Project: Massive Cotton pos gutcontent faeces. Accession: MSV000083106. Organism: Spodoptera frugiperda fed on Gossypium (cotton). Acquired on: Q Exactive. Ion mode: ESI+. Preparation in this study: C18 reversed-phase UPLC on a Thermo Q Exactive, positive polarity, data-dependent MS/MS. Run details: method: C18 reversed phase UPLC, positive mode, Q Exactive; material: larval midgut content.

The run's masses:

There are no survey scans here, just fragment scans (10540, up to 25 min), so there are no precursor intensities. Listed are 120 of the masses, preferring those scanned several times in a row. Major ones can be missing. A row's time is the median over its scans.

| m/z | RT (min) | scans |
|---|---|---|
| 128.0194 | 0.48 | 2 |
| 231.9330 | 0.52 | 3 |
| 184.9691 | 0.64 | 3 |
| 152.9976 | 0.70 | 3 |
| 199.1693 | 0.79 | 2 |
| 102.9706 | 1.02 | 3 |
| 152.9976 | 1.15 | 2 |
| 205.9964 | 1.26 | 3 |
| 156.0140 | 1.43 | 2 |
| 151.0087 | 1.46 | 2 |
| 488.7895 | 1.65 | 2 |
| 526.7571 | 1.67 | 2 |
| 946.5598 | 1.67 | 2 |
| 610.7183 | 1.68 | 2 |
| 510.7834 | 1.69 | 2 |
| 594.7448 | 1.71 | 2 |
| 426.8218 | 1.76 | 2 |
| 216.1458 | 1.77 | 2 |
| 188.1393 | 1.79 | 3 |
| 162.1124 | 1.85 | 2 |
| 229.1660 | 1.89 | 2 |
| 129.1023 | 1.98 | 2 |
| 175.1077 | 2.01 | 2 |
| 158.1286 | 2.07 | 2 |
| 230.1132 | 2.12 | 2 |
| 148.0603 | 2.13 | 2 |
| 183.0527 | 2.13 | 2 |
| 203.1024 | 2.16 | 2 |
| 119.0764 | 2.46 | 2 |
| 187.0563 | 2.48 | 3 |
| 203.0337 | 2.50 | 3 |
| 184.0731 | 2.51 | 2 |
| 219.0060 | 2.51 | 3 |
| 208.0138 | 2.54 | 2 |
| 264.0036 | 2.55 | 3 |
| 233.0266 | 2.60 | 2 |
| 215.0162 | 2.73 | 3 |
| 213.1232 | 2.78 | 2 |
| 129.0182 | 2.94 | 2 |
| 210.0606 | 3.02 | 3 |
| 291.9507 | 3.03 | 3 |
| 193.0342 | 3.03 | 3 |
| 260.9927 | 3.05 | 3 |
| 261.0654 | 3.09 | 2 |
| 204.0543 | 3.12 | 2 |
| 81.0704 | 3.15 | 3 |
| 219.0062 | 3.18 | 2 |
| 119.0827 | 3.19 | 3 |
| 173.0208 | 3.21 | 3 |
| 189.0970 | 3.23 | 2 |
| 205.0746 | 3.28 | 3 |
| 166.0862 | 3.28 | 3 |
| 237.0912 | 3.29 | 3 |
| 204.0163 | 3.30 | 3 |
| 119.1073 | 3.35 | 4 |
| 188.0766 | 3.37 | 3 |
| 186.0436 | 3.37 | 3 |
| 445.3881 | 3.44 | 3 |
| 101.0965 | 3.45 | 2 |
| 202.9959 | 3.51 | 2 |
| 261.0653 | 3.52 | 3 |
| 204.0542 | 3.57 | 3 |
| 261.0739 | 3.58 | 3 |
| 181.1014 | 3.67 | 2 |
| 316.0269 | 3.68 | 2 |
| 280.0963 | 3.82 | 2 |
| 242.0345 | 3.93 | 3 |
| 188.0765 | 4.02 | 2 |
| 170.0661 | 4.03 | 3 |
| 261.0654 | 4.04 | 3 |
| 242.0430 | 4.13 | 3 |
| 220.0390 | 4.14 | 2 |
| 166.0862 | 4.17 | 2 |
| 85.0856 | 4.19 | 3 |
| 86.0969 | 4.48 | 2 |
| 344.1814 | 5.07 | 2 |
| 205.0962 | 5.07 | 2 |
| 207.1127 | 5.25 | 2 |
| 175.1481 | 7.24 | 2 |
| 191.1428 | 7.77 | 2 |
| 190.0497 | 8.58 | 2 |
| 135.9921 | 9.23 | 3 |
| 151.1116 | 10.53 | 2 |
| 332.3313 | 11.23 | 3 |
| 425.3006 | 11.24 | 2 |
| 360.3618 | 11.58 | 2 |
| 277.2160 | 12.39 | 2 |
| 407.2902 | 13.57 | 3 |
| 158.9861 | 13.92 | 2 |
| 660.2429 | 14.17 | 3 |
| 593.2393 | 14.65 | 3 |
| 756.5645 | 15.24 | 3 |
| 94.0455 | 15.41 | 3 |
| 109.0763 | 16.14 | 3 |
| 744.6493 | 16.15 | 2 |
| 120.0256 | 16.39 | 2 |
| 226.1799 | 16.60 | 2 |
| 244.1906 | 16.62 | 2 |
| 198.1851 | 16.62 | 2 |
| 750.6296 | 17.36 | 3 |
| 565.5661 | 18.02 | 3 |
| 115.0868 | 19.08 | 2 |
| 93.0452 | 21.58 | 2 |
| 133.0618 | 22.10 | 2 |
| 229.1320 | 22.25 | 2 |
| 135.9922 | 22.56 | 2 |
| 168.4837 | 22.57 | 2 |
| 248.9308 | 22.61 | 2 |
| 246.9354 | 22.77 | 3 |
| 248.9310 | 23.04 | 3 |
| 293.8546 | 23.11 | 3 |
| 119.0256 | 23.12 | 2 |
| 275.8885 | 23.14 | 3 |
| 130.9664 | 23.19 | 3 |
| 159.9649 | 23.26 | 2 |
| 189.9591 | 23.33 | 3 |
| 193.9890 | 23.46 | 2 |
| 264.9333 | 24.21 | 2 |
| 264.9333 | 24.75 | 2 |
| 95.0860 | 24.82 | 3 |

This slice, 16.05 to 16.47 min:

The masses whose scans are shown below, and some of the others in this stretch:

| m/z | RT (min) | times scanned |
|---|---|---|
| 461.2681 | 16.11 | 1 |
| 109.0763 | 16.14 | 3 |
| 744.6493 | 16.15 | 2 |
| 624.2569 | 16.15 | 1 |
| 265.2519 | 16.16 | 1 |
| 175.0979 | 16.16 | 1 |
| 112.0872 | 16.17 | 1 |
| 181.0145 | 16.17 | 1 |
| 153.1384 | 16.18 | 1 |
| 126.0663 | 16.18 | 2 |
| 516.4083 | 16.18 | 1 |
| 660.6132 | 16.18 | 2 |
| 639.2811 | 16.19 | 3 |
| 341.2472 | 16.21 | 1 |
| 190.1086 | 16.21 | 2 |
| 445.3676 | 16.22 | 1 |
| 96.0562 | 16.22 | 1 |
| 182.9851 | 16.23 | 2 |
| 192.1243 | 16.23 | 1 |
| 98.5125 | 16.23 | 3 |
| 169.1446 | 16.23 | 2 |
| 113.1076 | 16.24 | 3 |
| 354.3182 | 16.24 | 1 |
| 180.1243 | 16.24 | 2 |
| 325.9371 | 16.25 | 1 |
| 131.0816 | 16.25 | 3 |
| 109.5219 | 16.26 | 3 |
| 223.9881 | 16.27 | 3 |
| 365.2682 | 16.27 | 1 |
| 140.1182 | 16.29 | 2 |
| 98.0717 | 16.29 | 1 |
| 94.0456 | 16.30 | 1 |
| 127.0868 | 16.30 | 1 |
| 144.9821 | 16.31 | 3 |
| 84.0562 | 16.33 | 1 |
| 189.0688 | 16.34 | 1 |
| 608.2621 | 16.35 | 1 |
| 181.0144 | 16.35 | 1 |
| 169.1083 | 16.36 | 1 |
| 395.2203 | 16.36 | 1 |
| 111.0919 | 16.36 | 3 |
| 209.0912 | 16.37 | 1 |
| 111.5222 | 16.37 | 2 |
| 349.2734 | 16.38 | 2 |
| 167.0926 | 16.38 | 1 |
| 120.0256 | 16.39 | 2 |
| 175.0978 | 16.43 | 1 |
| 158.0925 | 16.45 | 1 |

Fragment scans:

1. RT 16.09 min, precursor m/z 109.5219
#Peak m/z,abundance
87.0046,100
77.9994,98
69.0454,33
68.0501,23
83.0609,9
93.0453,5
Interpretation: Unknown.

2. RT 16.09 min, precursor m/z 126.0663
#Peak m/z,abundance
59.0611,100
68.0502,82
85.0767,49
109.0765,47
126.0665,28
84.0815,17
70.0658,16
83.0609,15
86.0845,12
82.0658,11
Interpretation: C5H8N3O+; most likely C5H7N3O as [M+H]+. No structure assigned.
Annotated peaks:
126.0665 precursor
83.0609 C4H7N2+ (HNCO lost)
70.0658 C4H8N+ (CN2O lost)
68.0502 C4H6N+ (CH2N2O lost)
59.0611 C2H7N2+ (C3HNO lost)

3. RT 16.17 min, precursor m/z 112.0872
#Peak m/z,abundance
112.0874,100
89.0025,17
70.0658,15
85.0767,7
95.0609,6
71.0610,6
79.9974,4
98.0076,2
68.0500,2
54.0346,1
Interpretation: The ion is C5H10N3+. Class: Azoles.
Annotated peaks:
112.0874 precursor
95.0609 C5H7N2+ (NH3 lost)
85.0767 C4H9N2+ (HCN lost)
71.0610 C3H7N2+ (C2H3N lost)
70.0658 C4H8N+ (CH2N2 lost)
68.0500 C4H6N+ (CH4N2 lost)
54.0346 C3H4N+ (C2H6N2 lost)

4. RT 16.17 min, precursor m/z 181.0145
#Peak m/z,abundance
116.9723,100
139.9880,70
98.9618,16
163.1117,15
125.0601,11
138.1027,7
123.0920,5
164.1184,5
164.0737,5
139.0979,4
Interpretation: Reads as inorganic or metal-containing ion. This scan alone may not settle the call.

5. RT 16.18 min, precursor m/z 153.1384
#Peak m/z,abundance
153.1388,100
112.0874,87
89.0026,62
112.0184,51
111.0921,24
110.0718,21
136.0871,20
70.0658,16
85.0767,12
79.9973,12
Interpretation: Ion formula probably C9H17N2+. This ion alone may not settle the call.

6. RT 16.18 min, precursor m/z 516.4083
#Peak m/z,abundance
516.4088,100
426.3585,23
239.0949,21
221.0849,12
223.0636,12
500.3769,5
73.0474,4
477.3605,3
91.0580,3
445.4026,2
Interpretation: Formula candidates: C29H58NO4S+ 0.36.

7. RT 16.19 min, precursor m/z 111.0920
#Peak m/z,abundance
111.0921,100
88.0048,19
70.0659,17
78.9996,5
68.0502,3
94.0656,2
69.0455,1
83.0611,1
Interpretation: The ion is C6H11N2+.

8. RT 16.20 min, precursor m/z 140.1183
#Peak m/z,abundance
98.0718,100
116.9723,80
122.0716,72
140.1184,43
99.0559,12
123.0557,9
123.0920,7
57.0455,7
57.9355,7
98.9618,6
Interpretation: The ion is C7H14N3+.

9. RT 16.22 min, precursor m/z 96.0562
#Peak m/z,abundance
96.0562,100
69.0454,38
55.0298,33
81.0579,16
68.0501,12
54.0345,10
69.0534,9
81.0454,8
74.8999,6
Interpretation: Neutral losses: HCN to 69.0454. Small ions: 81.0454 C4H5N2+, 69.0454 C3H5N2+, 68.0501 C4H6N+, 55.0298 C2H3N2+, 54.0345 C3H4N+.

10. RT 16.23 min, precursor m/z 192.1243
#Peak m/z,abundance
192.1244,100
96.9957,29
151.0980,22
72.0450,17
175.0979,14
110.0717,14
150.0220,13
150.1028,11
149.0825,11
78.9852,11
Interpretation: The ion is C9H14N5+.
Annotated peaks:
192.1244 precursor
175.0979 C9H11N4+ (NH3 lost)
151.0980 C7H11N4+ (C2H3N lost)
150.1028 C8H12N3+ (CH2N2 lost)
149.0825 C7H9N4+ (C2H5N lost)
110.0717 C5H8N3+ (C4H6N2 lost)

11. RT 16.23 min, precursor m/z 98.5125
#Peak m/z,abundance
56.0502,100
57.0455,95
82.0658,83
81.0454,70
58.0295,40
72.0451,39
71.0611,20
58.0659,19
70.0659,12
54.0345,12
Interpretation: No annotation.

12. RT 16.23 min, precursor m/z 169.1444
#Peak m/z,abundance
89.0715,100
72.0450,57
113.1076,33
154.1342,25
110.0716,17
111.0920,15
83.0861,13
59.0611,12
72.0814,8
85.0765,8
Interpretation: The ion is C8H17N4+. This scan alone may not settle the call. Some main peaks are unassigned, so the spectrum may be mixed.

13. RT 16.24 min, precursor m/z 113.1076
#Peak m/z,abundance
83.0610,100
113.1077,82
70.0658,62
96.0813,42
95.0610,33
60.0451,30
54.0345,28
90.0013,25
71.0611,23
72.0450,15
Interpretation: C6H13N2+; most likely C6H12N2 as [M+H]+. No structure assigned.
Candidates for C6H14N2O [M+H-H2O]+, with the chance of each:
N-acetylputrescine, CC(=O)NCCCCN (0.14)
something else (0.86)
Annotated peaks:
113.1077 precursor
96.0813 C6H10N+ (NH3 lost)
83.0610 C4H7N2+ (C2H6 lost)
71.0611 C3H7N2+ (C3H6 lost)
70.0658 C4H8N+ (C2H5N lost)
54.0345 C3H4N+ (C3H9N lost)

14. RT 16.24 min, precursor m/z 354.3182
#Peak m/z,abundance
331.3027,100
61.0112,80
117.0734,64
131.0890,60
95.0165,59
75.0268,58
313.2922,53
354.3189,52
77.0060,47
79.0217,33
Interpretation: No annotation.

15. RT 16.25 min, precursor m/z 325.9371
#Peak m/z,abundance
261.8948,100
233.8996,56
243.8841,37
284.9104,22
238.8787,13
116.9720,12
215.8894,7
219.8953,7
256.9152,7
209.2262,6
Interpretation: Reads as inorganic or metal-containing ion.

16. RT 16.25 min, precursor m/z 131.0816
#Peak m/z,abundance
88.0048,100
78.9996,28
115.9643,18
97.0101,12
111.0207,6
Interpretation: Ion formula probably C5H11N2O2+. This ion alone may not settle the call. Some main peaks are unassigned, so the spectrum may be mixed.

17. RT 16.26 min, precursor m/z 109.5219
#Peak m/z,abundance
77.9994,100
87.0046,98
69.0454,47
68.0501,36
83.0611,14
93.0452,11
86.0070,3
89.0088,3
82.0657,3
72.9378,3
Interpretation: No annotation.

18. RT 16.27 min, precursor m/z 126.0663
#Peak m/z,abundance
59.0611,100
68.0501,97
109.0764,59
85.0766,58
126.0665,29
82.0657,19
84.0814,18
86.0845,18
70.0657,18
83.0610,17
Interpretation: C5H8N3O+; most likely C5H7N3O as [M+H]+. No structure assigned.
Annotated peaks:
126.0665 precursor
83.0610 C4H7N2+ (HNCO lost)
70.0657 C4H8N+ (CN2O lost)
68.0501 C4H6N+ (CH2N2O lost)
59.0611 C2H7N2+ (C3HNO lost)

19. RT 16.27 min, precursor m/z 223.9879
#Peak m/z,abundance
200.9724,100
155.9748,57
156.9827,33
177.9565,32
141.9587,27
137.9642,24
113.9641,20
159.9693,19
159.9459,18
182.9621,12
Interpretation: Reads as inorganic or metal-containing ion.

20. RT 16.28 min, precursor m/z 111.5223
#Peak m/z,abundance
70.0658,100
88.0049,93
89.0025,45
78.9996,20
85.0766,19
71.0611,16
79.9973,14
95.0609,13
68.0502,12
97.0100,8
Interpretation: No confident match or formula.

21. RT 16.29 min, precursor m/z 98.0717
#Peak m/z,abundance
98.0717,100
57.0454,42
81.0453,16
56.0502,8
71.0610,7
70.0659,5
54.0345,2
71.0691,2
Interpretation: Ion formula probably C4H8N3+.
Annotated peaks:
98.0717 precursor
81.0453 C4H5N2+ (NH3 lost)
71.0610 C3H7N2+ (HCN lost)
57.0454 C2H5N2+ (C2H3N lost)
56.0502 C3H6N+ (CH2N2 lost)
54.0345 C3H4N+ (CH4N2 lost)

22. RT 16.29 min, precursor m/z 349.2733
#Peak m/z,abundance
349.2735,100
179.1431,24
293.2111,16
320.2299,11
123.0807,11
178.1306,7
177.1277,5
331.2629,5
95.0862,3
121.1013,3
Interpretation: C22H37O3+; most likely C22H36O3 as [M+H]+. No structure assigned.
Candidates for C22H36O3 [M+H]+, with the chance of each:
12,15-Epoxy-13,14-dimethyleicosa-10,12,14-trienoic acid, CCCCCc1oc(C=CCCCCCCCCC(=O)O)c(C)c1C (0.33)
something else (0.67)
Annotated peaks:
349.2735 precursor
293.2111 C18H29O3+ (C4H8 lost)
179.1431 C12H19O+
177.1277 C12H17O+
123.0807 C8H11O+
121.1013 C9H13+
95.0862 C7H11+

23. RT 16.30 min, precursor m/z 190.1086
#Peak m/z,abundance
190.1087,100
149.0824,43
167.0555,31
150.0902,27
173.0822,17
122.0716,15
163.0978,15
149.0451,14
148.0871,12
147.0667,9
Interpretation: Ion formula probably C9H12N5+.
Annotated peaks:
190.1087 precursor
173.0822 C9H9N4+ (NH3 lost)
163.0978 C8H11N4+ (HCN lost)
150.0902 C7H10N4+•
149.0824 C7H9N4+ (C2H3N lost)
148.0871 C8H10N3+ (CH2N2 lost)
147.0667 C7H7N4+ (C2H5N lost)
122.0716 C6H8N3+ (C3H4N2 lost)

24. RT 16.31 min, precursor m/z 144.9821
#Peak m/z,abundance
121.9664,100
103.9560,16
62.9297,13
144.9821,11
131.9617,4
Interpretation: Reads as inorganic or metal-containing ion.

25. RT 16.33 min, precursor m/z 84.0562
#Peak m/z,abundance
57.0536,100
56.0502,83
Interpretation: C3H6N3+; most likely C3H5N3 as [M+H]+. No structure assigned.

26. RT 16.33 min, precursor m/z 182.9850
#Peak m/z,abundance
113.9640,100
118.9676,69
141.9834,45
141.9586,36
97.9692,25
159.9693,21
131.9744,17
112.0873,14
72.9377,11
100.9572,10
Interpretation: Reads as iron adduct ion (FeC5H7N2O2+).

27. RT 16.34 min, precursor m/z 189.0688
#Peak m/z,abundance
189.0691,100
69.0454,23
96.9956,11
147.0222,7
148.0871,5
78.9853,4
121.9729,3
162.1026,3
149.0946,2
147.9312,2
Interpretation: C7H13N2O2S+; most likely C7H12N2O2S as [M+H]+. No structure assigned. This scan alone may not settle the call.
Annotated peaks:
189.0691 precursor
147.0222 C4H7N2O2S+ (C3H6 lost)
78.9853 CH3O2S+
69.0454 C3H5N2+

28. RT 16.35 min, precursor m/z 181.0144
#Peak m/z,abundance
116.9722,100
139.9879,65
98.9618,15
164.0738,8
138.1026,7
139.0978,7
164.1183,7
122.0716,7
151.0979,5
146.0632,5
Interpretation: Reads as inorganic or metal-containing ion. This scan alone may not settle the call.

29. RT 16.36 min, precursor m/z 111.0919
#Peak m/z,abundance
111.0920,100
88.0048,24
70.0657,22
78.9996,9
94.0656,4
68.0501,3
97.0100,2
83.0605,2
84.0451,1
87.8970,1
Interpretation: The ion is C6H11N2+.

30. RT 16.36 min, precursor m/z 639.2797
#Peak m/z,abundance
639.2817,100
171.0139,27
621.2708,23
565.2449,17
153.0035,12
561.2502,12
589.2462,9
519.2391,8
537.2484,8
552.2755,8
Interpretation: Ion formula probably C36H39N4O7+. This scan alone may not settle the call.
Annotated peaks:
639.2817 precursor
621.2708 C36H37N4O6+ (H2O lost)
589.2462 C35H33N4O5+
565.2449 C33H33N4O5+ (C3H6O2 lost)
561.2502 C34H33N4O4+ (C2H6O3 lost)
552.2755 C35H38NO5+ (CHN3O2 lost)
537.2484 C29H35N3O7+•

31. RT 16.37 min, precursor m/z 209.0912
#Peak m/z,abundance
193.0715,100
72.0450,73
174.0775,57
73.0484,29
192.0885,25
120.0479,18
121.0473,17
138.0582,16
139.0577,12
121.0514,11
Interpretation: Small ions: 72.0450 C3H6NO+.

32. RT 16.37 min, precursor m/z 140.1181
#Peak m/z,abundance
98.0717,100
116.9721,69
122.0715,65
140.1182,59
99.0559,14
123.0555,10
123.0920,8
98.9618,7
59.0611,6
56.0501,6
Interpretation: The ion is C7H14N3+.

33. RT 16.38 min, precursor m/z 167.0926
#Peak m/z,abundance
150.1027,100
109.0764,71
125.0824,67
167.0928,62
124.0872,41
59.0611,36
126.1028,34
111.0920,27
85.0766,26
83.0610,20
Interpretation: C7H11N4O+; most likely C7H10N4O as [M+H]+. No structure assigned.
Candidates for C7H10N4O [M+H]+, with the chance of each:
N-(4-amino-2-methylpyrimidin-5-yl)acetamide, CC(=O)Nc1cnc(C)nc1N (0.35)
4-amino-5-formamidomethyl-2-methylpyrimidine, Cc1ncc(CNC=O)c(N)n1 (0.04)
something else (0.61)
Annotated peaks:
167.0928 precursor
125.0824 C5H9N4+ (C2H2O lost)
124.0872 C6H10N3+ (HNCO lost)
111.0920 C6H11N2+ (CN2O lost)
109.0764 C6H9N2+ (CH2N2O lost)
85.0766 C4H9N2+ (C3H2N2O lost)
83.0610 C4H7N2+ (C3H4N2O lost)
59.0611 C2H7N2+

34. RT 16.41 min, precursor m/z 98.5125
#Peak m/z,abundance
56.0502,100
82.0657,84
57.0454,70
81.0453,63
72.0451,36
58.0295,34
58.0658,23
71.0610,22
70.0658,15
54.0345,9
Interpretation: Unknown.

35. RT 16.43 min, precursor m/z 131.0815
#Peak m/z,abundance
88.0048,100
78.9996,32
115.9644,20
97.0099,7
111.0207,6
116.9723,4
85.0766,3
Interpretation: Ion formula probably C5H11N2O2+. This ion alone may not settle the call. Some main peaks are unassigned, so the spectrum may be mixed.

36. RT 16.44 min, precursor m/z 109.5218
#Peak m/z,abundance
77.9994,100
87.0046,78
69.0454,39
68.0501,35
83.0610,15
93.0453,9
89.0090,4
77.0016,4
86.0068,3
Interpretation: No confident match or formula.

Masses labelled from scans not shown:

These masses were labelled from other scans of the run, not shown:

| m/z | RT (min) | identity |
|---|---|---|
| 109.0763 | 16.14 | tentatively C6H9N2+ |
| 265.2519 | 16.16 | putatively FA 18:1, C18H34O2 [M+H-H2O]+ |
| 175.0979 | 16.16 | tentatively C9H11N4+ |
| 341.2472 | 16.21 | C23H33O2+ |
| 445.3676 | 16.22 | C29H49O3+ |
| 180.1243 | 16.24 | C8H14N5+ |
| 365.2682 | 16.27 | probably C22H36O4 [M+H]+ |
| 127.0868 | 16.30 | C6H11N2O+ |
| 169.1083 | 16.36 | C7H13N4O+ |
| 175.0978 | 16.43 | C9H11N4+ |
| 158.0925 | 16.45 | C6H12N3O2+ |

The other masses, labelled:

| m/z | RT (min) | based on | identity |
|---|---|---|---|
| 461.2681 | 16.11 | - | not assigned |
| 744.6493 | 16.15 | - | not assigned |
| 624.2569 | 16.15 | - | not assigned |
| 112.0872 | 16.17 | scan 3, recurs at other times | C5H10N3+ (perhaps background, or a peak's tail) |
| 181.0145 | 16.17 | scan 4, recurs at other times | probably an inorganic or metal-containing ion (perhaps background, or a peak's tail) |
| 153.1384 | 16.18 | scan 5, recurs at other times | tentatively C9H17N2+ (perhaps background, or a peak's tail) |
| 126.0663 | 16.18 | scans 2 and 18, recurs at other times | probably C5H7N3O [M+H]+ (perhaps background, or a peak's tail) |
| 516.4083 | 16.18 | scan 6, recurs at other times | not assigned (perhaps background, or a peak's tail) |
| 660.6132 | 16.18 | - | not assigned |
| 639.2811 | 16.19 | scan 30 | tentatively C36H39N4O7+ |
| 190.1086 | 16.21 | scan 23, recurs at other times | tentatively C9H12N5+ (perhaps background, or a peak's tail) |
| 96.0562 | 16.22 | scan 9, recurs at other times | not assigned (perhaps background, or a peak's tail) |
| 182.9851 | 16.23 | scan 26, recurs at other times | probably an iron adduct ion (perhaps background, or a peak's tail) |
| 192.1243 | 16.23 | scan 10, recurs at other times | C9H14N5+ (perhaps background, or a peak's tail) |
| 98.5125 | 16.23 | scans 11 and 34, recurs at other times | not assigned (perhaps background, or a peak's tail) |
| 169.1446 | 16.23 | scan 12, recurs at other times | probably C8H17N4+ (the spectrum may be mixed) (perhaps background, or a peak's tail) |
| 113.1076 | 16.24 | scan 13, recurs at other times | probably C6H12N2 [M+H]+ (perhaps background, or a peak's tail) |
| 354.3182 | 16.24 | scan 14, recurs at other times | not assigned (perhaps background, or a peak's tail) |
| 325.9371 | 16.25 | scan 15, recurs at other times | probably an inorganic or metal-containing ion (perhaps background, or a peak's tail) |
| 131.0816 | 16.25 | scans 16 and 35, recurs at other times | tentatively C5H11N2O2+ (the spectrum may be mixed) (perhaps background, or a peak's tail) |
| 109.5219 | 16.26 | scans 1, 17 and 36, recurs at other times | not assigned (perhaps background, or a peak's tail) |
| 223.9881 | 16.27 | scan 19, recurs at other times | probably an inorganic or metal-containing ion (perhaps background, or a peak's tail) |
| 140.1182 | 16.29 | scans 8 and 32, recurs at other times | probably C7H14N3+ (perhaps background, or a peak's tail) |
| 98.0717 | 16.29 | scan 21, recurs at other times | tentatively C4H8N3+ (perhaps background, or a peak's tail) |
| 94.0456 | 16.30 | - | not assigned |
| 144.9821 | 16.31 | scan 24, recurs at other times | probably an inorganic or metal-containing ion (perhaps background, or a peak's tail) |
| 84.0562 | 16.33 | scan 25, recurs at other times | probably C3H5N3 [M+H]+ (perhaps background, or a peak's tail) |
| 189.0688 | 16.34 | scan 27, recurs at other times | probably C7H12N2O2S [M+H]+ (perhaps background, or a peak's tail) |
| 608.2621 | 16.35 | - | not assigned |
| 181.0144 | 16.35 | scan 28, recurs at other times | probably an inorganic or metal-containing ion (perhaps background, or a peak's tail) |
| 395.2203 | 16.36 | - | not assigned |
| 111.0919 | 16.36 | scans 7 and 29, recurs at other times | probably C6H11N2+ (perhaps background, or a peak's tail) |
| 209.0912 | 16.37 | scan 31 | not assigned |
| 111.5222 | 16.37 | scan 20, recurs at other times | not assigned (perhaps background, or a peak's tail) |
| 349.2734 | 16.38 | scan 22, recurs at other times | probably C22H36O3 [M+H]+ (perhaps background, or a peak's tail) |
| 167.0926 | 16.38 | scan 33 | probably C7H10N4O [M+H]+ |
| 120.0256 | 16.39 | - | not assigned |